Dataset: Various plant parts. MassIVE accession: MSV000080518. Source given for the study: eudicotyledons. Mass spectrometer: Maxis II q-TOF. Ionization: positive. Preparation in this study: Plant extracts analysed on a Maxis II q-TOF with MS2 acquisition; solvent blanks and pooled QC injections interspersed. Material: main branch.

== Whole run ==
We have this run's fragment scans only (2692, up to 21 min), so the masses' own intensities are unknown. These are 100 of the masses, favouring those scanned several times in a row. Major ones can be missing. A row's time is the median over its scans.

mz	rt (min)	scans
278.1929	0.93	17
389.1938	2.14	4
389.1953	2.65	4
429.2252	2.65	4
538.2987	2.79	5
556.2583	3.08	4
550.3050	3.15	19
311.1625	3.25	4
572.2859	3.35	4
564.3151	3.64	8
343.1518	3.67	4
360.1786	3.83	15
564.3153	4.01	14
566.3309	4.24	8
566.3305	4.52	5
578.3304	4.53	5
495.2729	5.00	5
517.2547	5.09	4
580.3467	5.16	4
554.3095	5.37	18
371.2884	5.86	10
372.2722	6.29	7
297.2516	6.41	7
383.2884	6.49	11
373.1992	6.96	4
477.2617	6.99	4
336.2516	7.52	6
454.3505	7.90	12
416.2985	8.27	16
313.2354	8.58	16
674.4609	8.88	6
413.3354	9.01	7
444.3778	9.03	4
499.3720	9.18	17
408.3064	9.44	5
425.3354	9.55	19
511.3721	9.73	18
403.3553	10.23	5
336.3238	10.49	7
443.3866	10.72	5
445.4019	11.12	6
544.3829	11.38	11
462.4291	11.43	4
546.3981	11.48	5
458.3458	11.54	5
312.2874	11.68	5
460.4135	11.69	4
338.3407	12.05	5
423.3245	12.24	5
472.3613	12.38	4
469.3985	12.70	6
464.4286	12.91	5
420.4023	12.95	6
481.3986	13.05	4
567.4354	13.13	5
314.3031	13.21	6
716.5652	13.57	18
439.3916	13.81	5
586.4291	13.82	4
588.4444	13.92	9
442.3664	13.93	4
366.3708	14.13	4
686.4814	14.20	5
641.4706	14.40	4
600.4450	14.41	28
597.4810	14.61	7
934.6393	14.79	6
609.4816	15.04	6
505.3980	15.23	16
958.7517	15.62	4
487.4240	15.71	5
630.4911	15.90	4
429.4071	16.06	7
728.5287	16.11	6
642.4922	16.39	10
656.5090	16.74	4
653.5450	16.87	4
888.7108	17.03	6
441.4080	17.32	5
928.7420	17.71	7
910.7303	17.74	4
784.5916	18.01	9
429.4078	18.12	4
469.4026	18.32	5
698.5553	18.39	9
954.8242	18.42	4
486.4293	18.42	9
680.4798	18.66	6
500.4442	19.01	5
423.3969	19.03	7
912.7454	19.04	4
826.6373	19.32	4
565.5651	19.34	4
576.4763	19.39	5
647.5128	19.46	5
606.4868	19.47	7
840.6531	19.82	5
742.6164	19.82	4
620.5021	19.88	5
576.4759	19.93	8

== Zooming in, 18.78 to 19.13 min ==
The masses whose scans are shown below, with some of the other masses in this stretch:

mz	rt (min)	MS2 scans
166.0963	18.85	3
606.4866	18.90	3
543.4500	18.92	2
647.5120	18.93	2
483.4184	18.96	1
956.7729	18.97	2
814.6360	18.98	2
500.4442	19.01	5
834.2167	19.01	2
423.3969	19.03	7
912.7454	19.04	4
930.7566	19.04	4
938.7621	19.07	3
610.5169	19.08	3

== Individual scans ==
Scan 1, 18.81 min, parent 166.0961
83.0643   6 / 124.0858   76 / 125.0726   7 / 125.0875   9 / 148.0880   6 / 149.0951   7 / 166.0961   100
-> Ion C8H12N3O+, likely [M+H]+ of C8H11N3O; structure open. (p = 0.97). Class: Organonitrogen compounds.
Candidates for C8H11N3O [M+H]+, with the chance of each: N-(4,6-dimethylpyrimidin-2-yl)acetamide, CC(=O)Nc1nc(C)cc(C)n1, p=0.05 | N-(2,5-dimethylpyrimidin-4-yl)acetamide, CC(=O)Nc1nc(C)ncc1C (in silico), p=0.05 | not listed, p=0.90
Fragment ions: 124.0858 C6H10N3+ (C2H2O lost) | 125.0726 C6H9N2O+ (C2H3N lost) | 148.0880 C8H10N3+ (H2O lost) | 166.0961 C8H12N3O+ (precursor)

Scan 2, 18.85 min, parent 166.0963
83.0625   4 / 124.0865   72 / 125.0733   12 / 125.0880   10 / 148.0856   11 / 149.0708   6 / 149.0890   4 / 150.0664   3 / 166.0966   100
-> Ion C8H12N3O+, likely [M+H]+ of C8H11N3O; structure open. A better scan would help confirm this. (p = 0.78).
Candidates for C8H11N3O [M+H]+, with the chance of each: N-(2,5-dimethylpyrimidin-4-yl)acetamide, CC(=O)Nc1nc(C)ncc1C (in silico), p=0.07 | CC(=O)Nc1cnc(C)nc1C (in silico), p=0.03 | CC(=O)Nc1nc(C)cnc1C (in silico), p=0.03 | not listed, p=0.87
Fragment ions: 124.0865 C6H10N3+ (C2H2O lost) | 148.0856 C8H10N3+ (H2O lost) | 149.0708 C8H9N2O+ (NH3 lost) | 150.0664 C7H8N3O+ (CH4 lost) | 166.0966 C8H12N3O+ (precursor)

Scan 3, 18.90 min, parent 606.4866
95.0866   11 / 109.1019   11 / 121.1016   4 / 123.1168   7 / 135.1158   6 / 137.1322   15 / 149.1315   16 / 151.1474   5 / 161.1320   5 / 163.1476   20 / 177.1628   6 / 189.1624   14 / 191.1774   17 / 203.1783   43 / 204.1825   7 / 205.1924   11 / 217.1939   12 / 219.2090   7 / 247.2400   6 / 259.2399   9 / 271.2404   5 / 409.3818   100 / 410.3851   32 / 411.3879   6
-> Ion C40H64NO3+, likely [M+NH4]+ of C40H60O3; structure open. (p = 0.89).
Fragment ions: 95.0866 C7H11+ | 109.1019 C8H13+ | 121.1016 C9H13+ | 123.1168 C9H15+ | 135.1158 C10H15+ | 137.1322 C10H17+ | 149.1315 C11H17+ | 151.1474 C11H19+ | 161.1320 C12H17+ | 163.1476 C12H19+ | 177.1628 C13H21+ | 189.1624 C14H21+ | 191.1774 C14H23+ | 203.1783 C15H23+ | 205.1924 C15H25+ | 217.1939 C16H25+ | 219.2090 C16H27+ | 247.2400 C18H31+ | 259.2399 C19H31+ | 271.2404 C20H31+ | 409.3818 C30H49+

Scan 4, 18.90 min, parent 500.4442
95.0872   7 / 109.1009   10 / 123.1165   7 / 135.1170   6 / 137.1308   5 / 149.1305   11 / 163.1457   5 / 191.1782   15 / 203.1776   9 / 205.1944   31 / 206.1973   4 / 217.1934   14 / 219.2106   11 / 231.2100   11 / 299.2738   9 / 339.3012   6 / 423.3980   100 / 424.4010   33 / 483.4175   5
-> Ion C33H58NO2+, likely [M+NH4]+ of C33H54O2; structure open. (p = 0.95).
Fragment ions: 95.0872 C7H11+ | 109.1009 C8H13+ | 123.1165 C9H15+ | 135.1170 C10H15+ | 137.1308 C10H17+ | 149.1305 C11H17+ | 191.1782 C14H23+ | 203.1776 C15H23+ | 205.1944 C15H25+ | 217.1934 C16H25+ | 219.2106 C16H27+ | 231.2100 C17H27+ | 299.2738 C22H35+ | 339.3012 C25H39+ | 423.3980 C31H51+ (C2H7NO2 lost) | 483.4175 C33H55O2+ (NH3 lost)

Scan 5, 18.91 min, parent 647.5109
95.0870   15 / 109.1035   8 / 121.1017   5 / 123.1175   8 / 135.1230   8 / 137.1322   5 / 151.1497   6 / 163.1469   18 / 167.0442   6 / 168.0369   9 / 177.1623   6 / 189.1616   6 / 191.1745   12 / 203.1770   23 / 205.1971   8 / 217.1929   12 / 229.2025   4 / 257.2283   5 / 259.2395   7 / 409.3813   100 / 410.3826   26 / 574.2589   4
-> Best ion formula, uncertain: C42H67N2O3+. This ion alone may not settle the call. (p = 0.84).
Fragment ions: 95.0870 C7H11+ | 121.1017 C9H13+ | 123.1175 C9H15+ | 137.1322 C10H17+ | 151.1497 C11H19+ | 163.1469 C12H19+ | 167.0442 C7H7N2O3+ | 177.1623 C13H21+ | 189.1616 C14H21+ | 191.1745 C9H23N2O2+ | 205.1971 C15H25+ | 257.2283 C19H29+

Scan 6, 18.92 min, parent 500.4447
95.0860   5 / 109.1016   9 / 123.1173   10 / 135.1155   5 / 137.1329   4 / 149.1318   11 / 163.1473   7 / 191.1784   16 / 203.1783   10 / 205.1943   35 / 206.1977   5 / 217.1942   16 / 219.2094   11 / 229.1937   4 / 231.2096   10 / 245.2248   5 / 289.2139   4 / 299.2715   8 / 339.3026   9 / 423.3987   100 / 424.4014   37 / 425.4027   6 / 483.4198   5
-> Ion C33H58NO2+, likely [M+NH4]+ of C33H54O2; structure open. (p = 0.95).
Fragment ions: 95.0860 C7H11+ | 109.1016 C8H13+ | 123.1173 C9H15+ | 135.1155 C10H15+ | 137.1329 C10H17+ | 149.1318 C11H17+ | 163.1473 C12H19+ | 191.1784 C14H23+ | 203.1783 C15H23+ | 205.1943 C15H25+ | 217.1942 C16H25+ | 219.2094 C16H27+ | 229.1937 C17H25+ | 231.2096 C17H27+ | 245.2248 C18H29+ | 289.2139 C19H29O2+ | 299.2715 C22H35+ | 339.3026 C25H39+ | 423.3987 C31H51+ (C2H7NO2 lost) | 483.4198 C33H55O2+ (NH3 lost)

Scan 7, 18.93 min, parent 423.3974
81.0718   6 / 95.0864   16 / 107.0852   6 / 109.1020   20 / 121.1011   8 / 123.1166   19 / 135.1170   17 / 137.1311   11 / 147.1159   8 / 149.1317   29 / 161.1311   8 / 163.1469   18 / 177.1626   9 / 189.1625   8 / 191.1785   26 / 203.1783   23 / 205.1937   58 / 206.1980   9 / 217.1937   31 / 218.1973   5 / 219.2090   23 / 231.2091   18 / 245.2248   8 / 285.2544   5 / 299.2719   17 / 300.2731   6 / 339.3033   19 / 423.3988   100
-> Best ion formula, uncertain: C31H51+. (p = 0.80).
Fragment ions: 95.0864 C7H11+ | 107.0852 C8H11+ | 109.1020 C8H13+ | 121.1011 C9H13+ | 123.1166 C9H15+ | 135.1170 C10H15+ | 137.1311 C10H17+ | 147.1159 C11H15+ | 149.1317 C11H17+ | 161.1311 C12H17+ | 163.1469 C12H19+ | 177.1626 C13H21+ | 189.1625 C14H21+ | 191.1785 C14H23+ | 203.1783 C15H23+ | 205.1937 C15H25+ | 217.1937 C16H25+ | 219.2090 C16H27+ | 231.2091 C17H27+ | 245.2248 C18H29+ | 285.2544 C21H33+ | 299.2719 C22H35+ | 339.3033 C25H39+ (C6H12 lost) | 423.3988 C31H51+ (precursor)

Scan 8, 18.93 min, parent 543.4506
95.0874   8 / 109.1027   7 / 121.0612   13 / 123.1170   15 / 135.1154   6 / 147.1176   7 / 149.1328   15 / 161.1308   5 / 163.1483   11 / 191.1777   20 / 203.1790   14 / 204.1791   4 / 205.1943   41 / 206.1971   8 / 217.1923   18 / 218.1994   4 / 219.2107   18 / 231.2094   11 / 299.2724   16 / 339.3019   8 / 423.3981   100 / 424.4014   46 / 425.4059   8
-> Low-mass fragments fit 163.1483 C12H19+, 149.1328 C11H17+, 109.1027 C8H13+. Formula candidates: C34H59N2O3+, score 0.26. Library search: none.

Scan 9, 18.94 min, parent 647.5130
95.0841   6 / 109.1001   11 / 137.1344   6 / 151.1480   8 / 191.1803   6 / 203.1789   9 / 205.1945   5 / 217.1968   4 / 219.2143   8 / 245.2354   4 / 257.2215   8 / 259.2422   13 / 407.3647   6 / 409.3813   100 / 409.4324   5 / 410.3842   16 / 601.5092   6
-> The ion is C42H67N2O3+. This ion alone may not settle the call. (p = 0.94).
Fragment ions: 95.0841 C7H11+ | 109.1001 C8H13+ | 151.1480 C11H19+ | 191.1803 C14H23+ | 203.1789 C15H23+ | 205.1945 C15H25+ | 217.1968 C16H25+ | 257.2215 C14H29N2O2+ | 259.2422 C19H31+ | 601.5092 C41H65N2O+ (CH2O2 lost)

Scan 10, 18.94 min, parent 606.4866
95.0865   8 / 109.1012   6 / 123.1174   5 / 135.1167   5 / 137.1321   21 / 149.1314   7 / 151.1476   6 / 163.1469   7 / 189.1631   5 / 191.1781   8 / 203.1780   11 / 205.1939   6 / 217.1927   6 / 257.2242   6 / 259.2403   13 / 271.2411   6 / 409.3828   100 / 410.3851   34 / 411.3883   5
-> Ion C40H64NO3+, likely [M+NH4]+ of C40H60O3; structure open. (p = 0.90). Class: Prenol lipids.
Fragment ions: 95.0865 C7H11+ | 109.1012 C8H13+ | 123.1174 C9H15+ | 135.1167 C10H15+ | 137.1321 C10H17+ | 149.1314 C11H17+ | 151.1476 C11H19+ | 163.1469 C12H19+ | 189.1631 C14H21+ | 191.1781 C14H23+ | 203.1780 C15H23+ | 205.1939 C15H25+ | 217.1927 C16H25+ | 257.2242 C19H29+ | 259.2403 C19H31+ | 271.2411 C20H31+ | 409.3828 C30H49+

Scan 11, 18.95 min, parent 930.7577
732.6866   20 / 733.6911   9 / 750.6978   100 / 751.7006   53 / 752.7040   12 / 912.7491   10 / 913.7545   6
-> Losses from the precursor: H2O to 912.7491, C6H12O6 to 750.6978. No confident formula. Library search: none.

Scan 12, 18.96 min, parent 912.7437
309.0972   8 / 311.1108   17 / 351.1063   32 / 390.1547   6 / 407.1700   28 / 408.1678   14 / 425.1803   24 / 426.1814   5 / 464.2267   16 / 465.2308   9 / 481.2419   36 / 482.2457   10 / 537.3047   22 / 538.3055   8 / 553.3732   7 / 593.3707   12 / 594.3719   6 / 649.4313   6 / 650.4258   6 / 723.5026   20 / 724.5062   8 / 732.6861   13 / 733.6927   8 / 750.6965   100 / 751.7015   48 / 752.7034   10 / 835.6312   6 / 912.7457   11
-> Losses from the precursor: C6H10O5 to 750.6965, C6H12O6 to 732.6861. No confident formula. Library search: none.

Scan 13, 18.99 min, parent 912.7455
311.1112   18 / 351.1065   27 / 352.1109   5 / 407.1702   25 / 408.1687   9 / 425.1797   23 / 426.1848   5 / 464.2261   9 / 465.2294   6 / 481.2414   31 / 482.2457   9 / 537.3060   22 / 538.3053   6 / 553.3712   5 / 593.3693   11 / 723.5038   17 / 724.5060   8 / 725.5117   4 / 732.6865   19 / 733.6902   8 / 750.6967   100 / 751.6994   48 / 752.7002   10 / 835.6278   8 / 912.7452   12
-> Losses from the precursor: C6H10O5 to 750.6967, C6H12O6 to 732.6865. No confident formula. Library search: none.

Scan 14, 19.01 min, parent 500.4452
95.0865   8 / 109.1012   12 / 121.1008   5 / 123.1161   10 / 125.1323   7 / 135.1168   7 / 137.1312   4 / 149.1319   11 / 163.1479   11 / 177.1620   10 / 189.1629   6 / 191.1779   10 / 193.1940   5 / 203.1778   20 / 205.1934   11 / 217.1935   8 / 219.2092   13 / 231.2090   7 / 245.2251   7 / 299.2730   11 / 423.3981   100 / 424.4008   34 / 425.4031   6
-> Ion C33H58NO2+, likely [M+NH4]+ of C33H54O2; structure open. (p = 0.96).
Fragment ions: 95.0865 C7H11+ | 109.1012 C8H13+ | 121.1008 C9H13+ | 123.1161 C9H15+ | 125.1323 C9H17+ | 135.1168 C10H15+ | 137.1312 C10H17+ | 149.1319 C11H17+ | 163.1479 C12H19+ | 177.1620 C13H21+ | 189.1629 C14H21+ | 191.1779 C14H23+ | 193.1940 C14H25+ | 203.1778 C15H23+ | 205.1934 C15H25+ | 217.1935 C16H25+ | 219.2092 C16H27+ | 231.2090 C17H27+ | 245.2251 C18H29+ | 299.2730 C22H35+ | 423.3981 C31H51+ (C2H7NO2 lost)

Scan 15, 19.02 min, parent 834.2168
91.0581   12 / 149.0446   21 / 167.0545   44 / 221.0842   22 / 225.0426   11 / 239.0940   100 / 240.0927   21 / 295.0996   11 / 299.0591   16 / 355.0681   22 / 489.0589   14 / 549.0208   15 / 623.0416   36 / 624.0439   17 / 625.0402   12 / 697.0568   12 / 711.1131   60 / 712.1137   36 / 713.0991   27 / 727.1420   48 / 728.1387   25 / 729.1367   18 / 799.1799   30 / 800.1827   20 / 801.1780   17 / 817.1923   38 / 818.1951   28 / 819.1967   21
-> Losses from the precursor: NH3 to 817.1923, H2O + NH3 to 799.1799. No confident formula. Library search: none.

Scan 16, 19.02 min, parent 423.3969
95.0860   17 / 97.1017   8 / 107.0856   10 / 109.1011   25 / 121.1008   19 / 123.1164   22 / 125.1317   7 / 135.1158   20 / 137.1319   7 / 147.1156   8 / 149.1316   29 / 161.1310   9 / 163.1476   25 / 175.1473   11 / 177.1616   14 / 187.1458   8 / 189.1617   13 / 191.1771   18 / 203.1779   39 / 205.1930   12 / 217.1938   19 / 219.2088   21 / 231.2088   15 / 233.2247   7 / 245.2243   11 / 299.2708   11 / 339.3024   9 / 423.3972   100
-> Best ion formula, uncertain: C31H51+. (p = 0.81).
Fragment ions: 95.0860 C7H11+ | 97.1017 C7H13+ | 107.0856 C8H11+ | 109.1011 C8H13+ | 121.1008 C9H13+ | 123.1164 C9H15+ | 125.1317 C9H17+ | 135.1158 C10H15+ | 137.1319 C10H17+ | 147.1156 C11H15+ | 149.1316 C11H17+ | 161.1310 C12H17+ | 163.1476 C12H19+ | 175.1473 C13H19+ | 177.1616 C13H21+ | 187.1458 C14H19+ | 189.1617 C14H21+ | 191.1771 C14H23+ | 203.1779 C15H23+ | 205.1930 C15H25+ | 217.1938 C16H25+ | 219.2088 C16H27+ | 231.2088 C17H27+ | 233.2247 C17H29+ | 245.2243 C18H29+ | 299.2708 C22H35+ | 339.3024 C25H39+ (C6H12 lost) | 423.3972 C31H51+ (precursor)

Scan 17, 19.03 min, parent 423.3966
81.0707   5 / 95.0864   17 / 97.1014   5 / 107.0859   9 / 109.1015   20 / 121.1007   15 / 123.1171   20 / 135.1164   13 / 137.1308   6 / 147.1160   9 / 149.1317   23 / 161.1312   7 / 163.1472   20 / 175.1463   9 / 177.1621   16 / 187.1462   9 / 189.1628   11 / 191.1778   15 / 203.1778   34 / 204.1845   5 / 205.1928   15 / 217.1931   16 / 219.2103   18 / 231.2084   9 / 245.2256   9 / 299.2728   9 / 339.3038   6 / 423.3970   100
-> Best ion formula, uncertain: C31H51+. (p = 0.81).
Fragment ions: 81.0707 C6H9+ | 95.0864 C7H11+ | 97.1014 C7H13+ | 107.0859 C8H11+ | 109.1015 C8H13+ | 121.1007 C9H13+ | 123.1171 C9H15+ | 135.1164 C10H15+ | 137.1308 C10H17+ | 147.1160 C11H15+ | 149.1317 C11H17+ | 161.1312 C12H17+ | 163.1472 C12H19+ | 175.1463 C13H19+ | 177.1621 C13H21+ | 187.1462 C14H19+ | 189.1628 C14H21+ | 191.1778 C14H23+ | 203.1778 C15H23+ | 205.1928 C15H25+ | 217.1931 C16H25+ | 219.2103 C16H27+ | 231.2084 C17H27+ | 245.2256 C18H29+ | 299.2728 C22H35+ | 339.3038 C25H39+ (C6H12 lost) | 423.3970 C31H51+ (precursor)

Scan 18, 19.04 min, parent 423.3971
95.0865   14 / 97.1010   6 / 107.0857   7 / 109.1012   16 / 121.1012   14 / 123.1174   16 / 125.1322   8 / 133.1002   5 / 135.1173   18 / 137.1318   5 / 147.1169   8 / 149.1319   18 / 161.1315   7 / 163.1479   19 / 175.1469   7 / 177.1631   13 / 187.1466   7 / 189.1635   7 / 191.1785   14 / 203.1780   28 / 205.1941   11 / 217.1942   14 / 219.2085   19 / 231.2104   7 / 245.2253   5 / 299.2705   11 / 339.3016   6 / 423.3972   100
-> Best ion formula, uncertain: C31H51+. (p = 0.81).
Fragment ions: 95.0865 C7H11+ | 97.1010 C7H13+ | 107.0857 C8H11+ | 109.1012 C8H13+ | 121.1012 C9H13+ | 123.1174 C9H15+ | 125.1322 C9H17+ | 133.1002 C10H13+ | 135.1173 C10H15+ | 137.1318 C10H17+ | 147.1169 C11H15+ | 149.1319 C11H17+ | 161.1315 C12H17+ | 163.1479 C12H19+ | 175.1469 C13H19+ | 177.1631 C13H21+ | 187.1466 C14H19+ | 189.1635 C14H21+ | 191.1785 C14H23+ | 203.1780 C15H23+ | 205.1941 C15H25+ | 217.1942 C16H25+ | 219.2085 C16H27+ | 231.2104 C17H27+ | 245.2253 C18H29+ | 299.2705 C22H35+ | 339.3016 C25H39+ (C6H12 lost) | 423.3972 C31H51+ (precursor)

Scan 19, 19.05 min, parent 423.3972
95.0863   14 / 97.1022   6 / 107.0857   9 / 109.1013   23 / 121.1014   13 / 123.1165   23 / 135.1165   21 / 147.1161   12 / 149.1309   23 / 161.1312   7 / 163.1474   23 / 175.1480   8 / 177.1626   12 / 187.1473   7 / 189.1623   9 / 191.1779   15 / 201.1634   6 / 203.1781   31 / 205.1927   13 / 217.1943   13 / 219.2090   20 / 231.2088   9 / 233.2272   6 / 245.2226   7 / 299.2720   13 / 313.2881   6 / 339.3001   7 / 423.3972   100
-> Best ion formula, uncertain: C31H51+. (p = 0.81).
Fragment ions: 95.0863 C7H11+ | 97.1022 C7H13+ | 107.0857 C8H11+ | 109.1013 C8H13+ | 121.1014 C9H13+ | 123.1165 C9H15+ | 135.1165 C10H15+ | 147.1161 C11H15+ | 149.1309 C11H17+ | 161.1312 C12H17+ | 163.1474 C12H19+ | 175.1480 C13H19+ | 177.1626 C13H21+ | 187.1473 C14H19+ | 189.1623 C14H21+ | 191.1779 C14H23+ | 201.1634 C15H21+ | 203.1781 C15H23+ | 205.1927 C15H25+ | 217.1943 C16H25+ | 219.2090 C16H27+ | 231.2088 C17H27+ | 233.2272 C17H29+ | 299.2720 C22H35+ | 313.2881 C23H37+ | 339.3001 C25H39+ (C6H12 lost) | 423.3972 C31H51+ (precursor)

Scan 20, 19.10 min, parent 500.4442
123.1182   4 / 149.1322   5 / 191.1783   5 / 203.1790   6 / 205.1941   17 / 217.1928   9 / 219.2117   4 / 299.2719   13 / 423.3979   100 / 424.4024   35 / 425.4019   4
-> Ion C33H58NO2+, likely [M+NH4]+ of C33H54O2; structure open. (p = 0.94).
Fragment ions: 123.1182 C9H15+ | 149.1322 C11H17+ | 191.1783 C14H23+ | 203.1790 C15H23+ | 205.1941 C15H25+ | 217.1928 C16H25+ | 219.2117 C16H27+ | 299.2719 C22H35+ | 423.3979 C31H51+ (C2H7NO2 lost)

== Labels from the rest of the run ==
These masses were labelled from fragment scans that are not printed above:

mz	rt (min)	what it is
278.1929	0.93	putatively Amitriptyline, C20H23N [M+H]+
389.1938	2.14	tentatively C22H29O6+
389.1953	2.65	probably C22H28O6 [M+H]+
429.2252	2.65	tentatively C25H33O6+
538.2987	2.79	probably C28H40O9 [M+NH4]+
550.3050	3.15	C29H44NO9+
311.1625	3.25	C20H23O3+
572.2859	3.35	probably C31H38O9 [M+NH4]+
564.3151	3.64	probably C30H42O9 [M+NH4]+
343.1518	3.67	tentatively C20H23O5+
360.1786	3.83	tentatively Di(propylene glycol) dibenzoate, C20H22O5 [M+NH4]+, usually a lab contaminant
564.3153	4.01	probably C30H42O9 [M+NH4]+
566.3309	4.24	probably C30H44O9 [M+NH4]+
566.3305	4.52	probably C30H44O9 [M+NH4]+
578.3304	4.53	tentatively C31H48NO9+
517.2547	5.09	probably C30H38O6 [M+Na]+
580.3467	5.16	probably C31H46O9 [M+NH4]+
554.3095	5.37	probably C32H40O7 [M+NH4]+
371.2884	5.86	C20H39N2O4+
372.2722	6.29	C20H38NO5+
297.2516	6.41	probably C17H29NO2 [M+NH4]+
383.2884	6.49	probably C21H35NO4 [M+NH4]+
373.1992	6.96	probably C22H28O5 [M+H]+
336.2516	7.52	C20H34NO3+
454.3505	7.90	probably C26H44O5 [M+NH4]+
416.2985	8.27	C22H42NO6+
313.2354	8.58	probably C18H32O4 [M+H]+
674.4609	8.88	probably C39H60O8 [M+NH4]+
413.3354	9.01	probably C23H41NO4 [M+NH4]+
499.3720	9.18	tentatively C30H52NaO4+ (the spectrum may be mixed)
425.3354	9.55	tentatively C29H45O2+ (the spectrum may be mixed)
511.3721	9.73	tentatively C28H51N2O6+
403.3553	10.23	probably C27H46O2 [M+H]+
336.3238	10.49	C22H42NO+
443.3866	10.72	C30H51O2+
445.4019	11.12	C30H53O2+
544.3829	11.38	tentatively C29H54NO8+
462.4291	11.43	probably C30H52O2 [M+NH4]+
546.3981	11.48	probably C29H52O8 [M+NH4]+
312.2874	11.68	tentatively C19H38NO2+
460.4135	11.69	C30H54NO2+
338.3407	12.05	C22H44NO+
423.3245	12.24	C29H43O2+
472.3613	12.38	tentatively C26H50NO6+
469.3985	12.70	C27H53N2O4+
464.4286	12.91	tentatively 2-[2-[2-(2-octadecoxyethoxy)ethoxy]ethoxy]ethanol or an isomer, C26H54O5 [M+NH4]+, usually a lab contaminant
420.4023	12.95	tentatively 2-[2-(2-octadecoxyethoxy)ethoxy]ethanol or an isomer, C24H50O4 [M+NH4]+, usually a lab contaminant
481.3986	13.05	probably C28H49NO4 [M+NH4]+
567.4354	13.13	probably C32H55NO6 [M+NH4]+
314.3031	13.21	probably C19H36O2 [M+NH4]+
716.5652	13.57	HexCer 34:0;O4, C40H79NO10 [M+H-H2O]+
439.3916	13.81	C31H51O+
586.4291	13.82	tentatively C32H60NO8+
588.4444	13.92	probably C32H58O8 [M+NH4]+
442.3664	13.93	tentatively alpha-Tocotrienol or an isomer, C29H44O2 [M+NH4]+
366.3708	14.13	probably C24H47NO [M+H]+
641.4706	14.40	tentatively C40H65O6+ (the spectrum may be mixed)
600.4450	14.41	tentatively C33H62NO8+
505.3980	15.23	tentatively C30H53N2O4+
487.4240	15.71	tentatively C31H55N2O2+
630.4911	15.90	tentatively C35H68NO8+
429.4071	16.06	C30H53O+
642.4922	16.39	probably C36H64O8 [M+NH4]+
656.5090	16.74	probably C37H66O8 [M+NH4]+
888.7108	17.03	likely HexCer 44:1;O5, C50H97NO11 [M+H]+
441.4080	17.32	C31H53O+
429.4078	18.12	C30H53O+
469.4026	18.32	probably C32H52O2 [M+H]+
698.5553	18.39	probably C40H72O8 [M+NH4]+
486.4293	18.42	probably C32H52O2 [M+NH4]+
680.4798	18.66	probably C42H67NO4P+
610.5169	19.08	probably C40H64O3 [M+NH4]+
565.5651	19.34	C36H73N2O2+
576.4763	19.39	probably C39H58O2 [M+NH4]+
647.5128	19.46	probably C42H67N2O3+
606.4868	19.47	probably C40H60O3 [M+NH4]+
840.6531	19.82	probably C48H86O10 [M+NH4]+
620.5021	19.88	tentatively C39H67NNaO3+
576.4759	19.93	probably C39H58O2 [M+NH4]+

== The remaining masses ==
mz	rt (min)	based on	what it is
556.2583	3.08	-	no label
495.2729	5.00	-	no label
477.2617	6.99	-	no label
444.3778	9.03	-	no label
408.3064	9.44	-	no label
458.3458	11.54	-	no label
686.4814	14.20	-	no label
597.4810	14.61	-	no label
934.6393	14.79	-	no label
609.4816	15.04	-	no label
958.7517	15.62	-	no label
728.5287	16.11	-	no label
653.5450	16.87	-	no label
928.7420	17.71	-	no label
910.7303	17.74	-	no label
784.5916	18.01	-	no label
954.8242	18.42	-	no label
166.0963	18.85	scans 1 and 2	probably C8H11N3O [M+H]+
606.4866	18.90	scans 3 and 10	probably C40H60O3 [M+NH4]+
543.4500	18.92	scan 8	no label
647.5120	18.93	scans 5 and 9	tentatively C42H67N2O3+
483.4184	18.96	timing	probably [M+H]+ of the molecule that gives 500.4442 (C33H54O2)
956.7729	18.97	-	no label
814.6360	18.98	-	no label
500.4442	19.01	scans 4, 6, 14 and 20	probably C33H54O2 [M+NH4]+
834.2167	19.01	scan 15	no label
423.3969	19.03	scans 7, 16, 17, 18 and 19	tentatively C31H51+
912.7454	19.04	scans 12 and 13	no label
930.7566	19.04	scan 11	no label
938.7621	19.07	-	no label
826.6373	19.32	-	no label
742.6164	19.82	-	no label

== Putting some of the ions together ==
- At 19.01 min, 2 masses probably come from one molecule, C33H54O2: 500.4442 [M+NH4]+ and 483.4184 [M+H]+.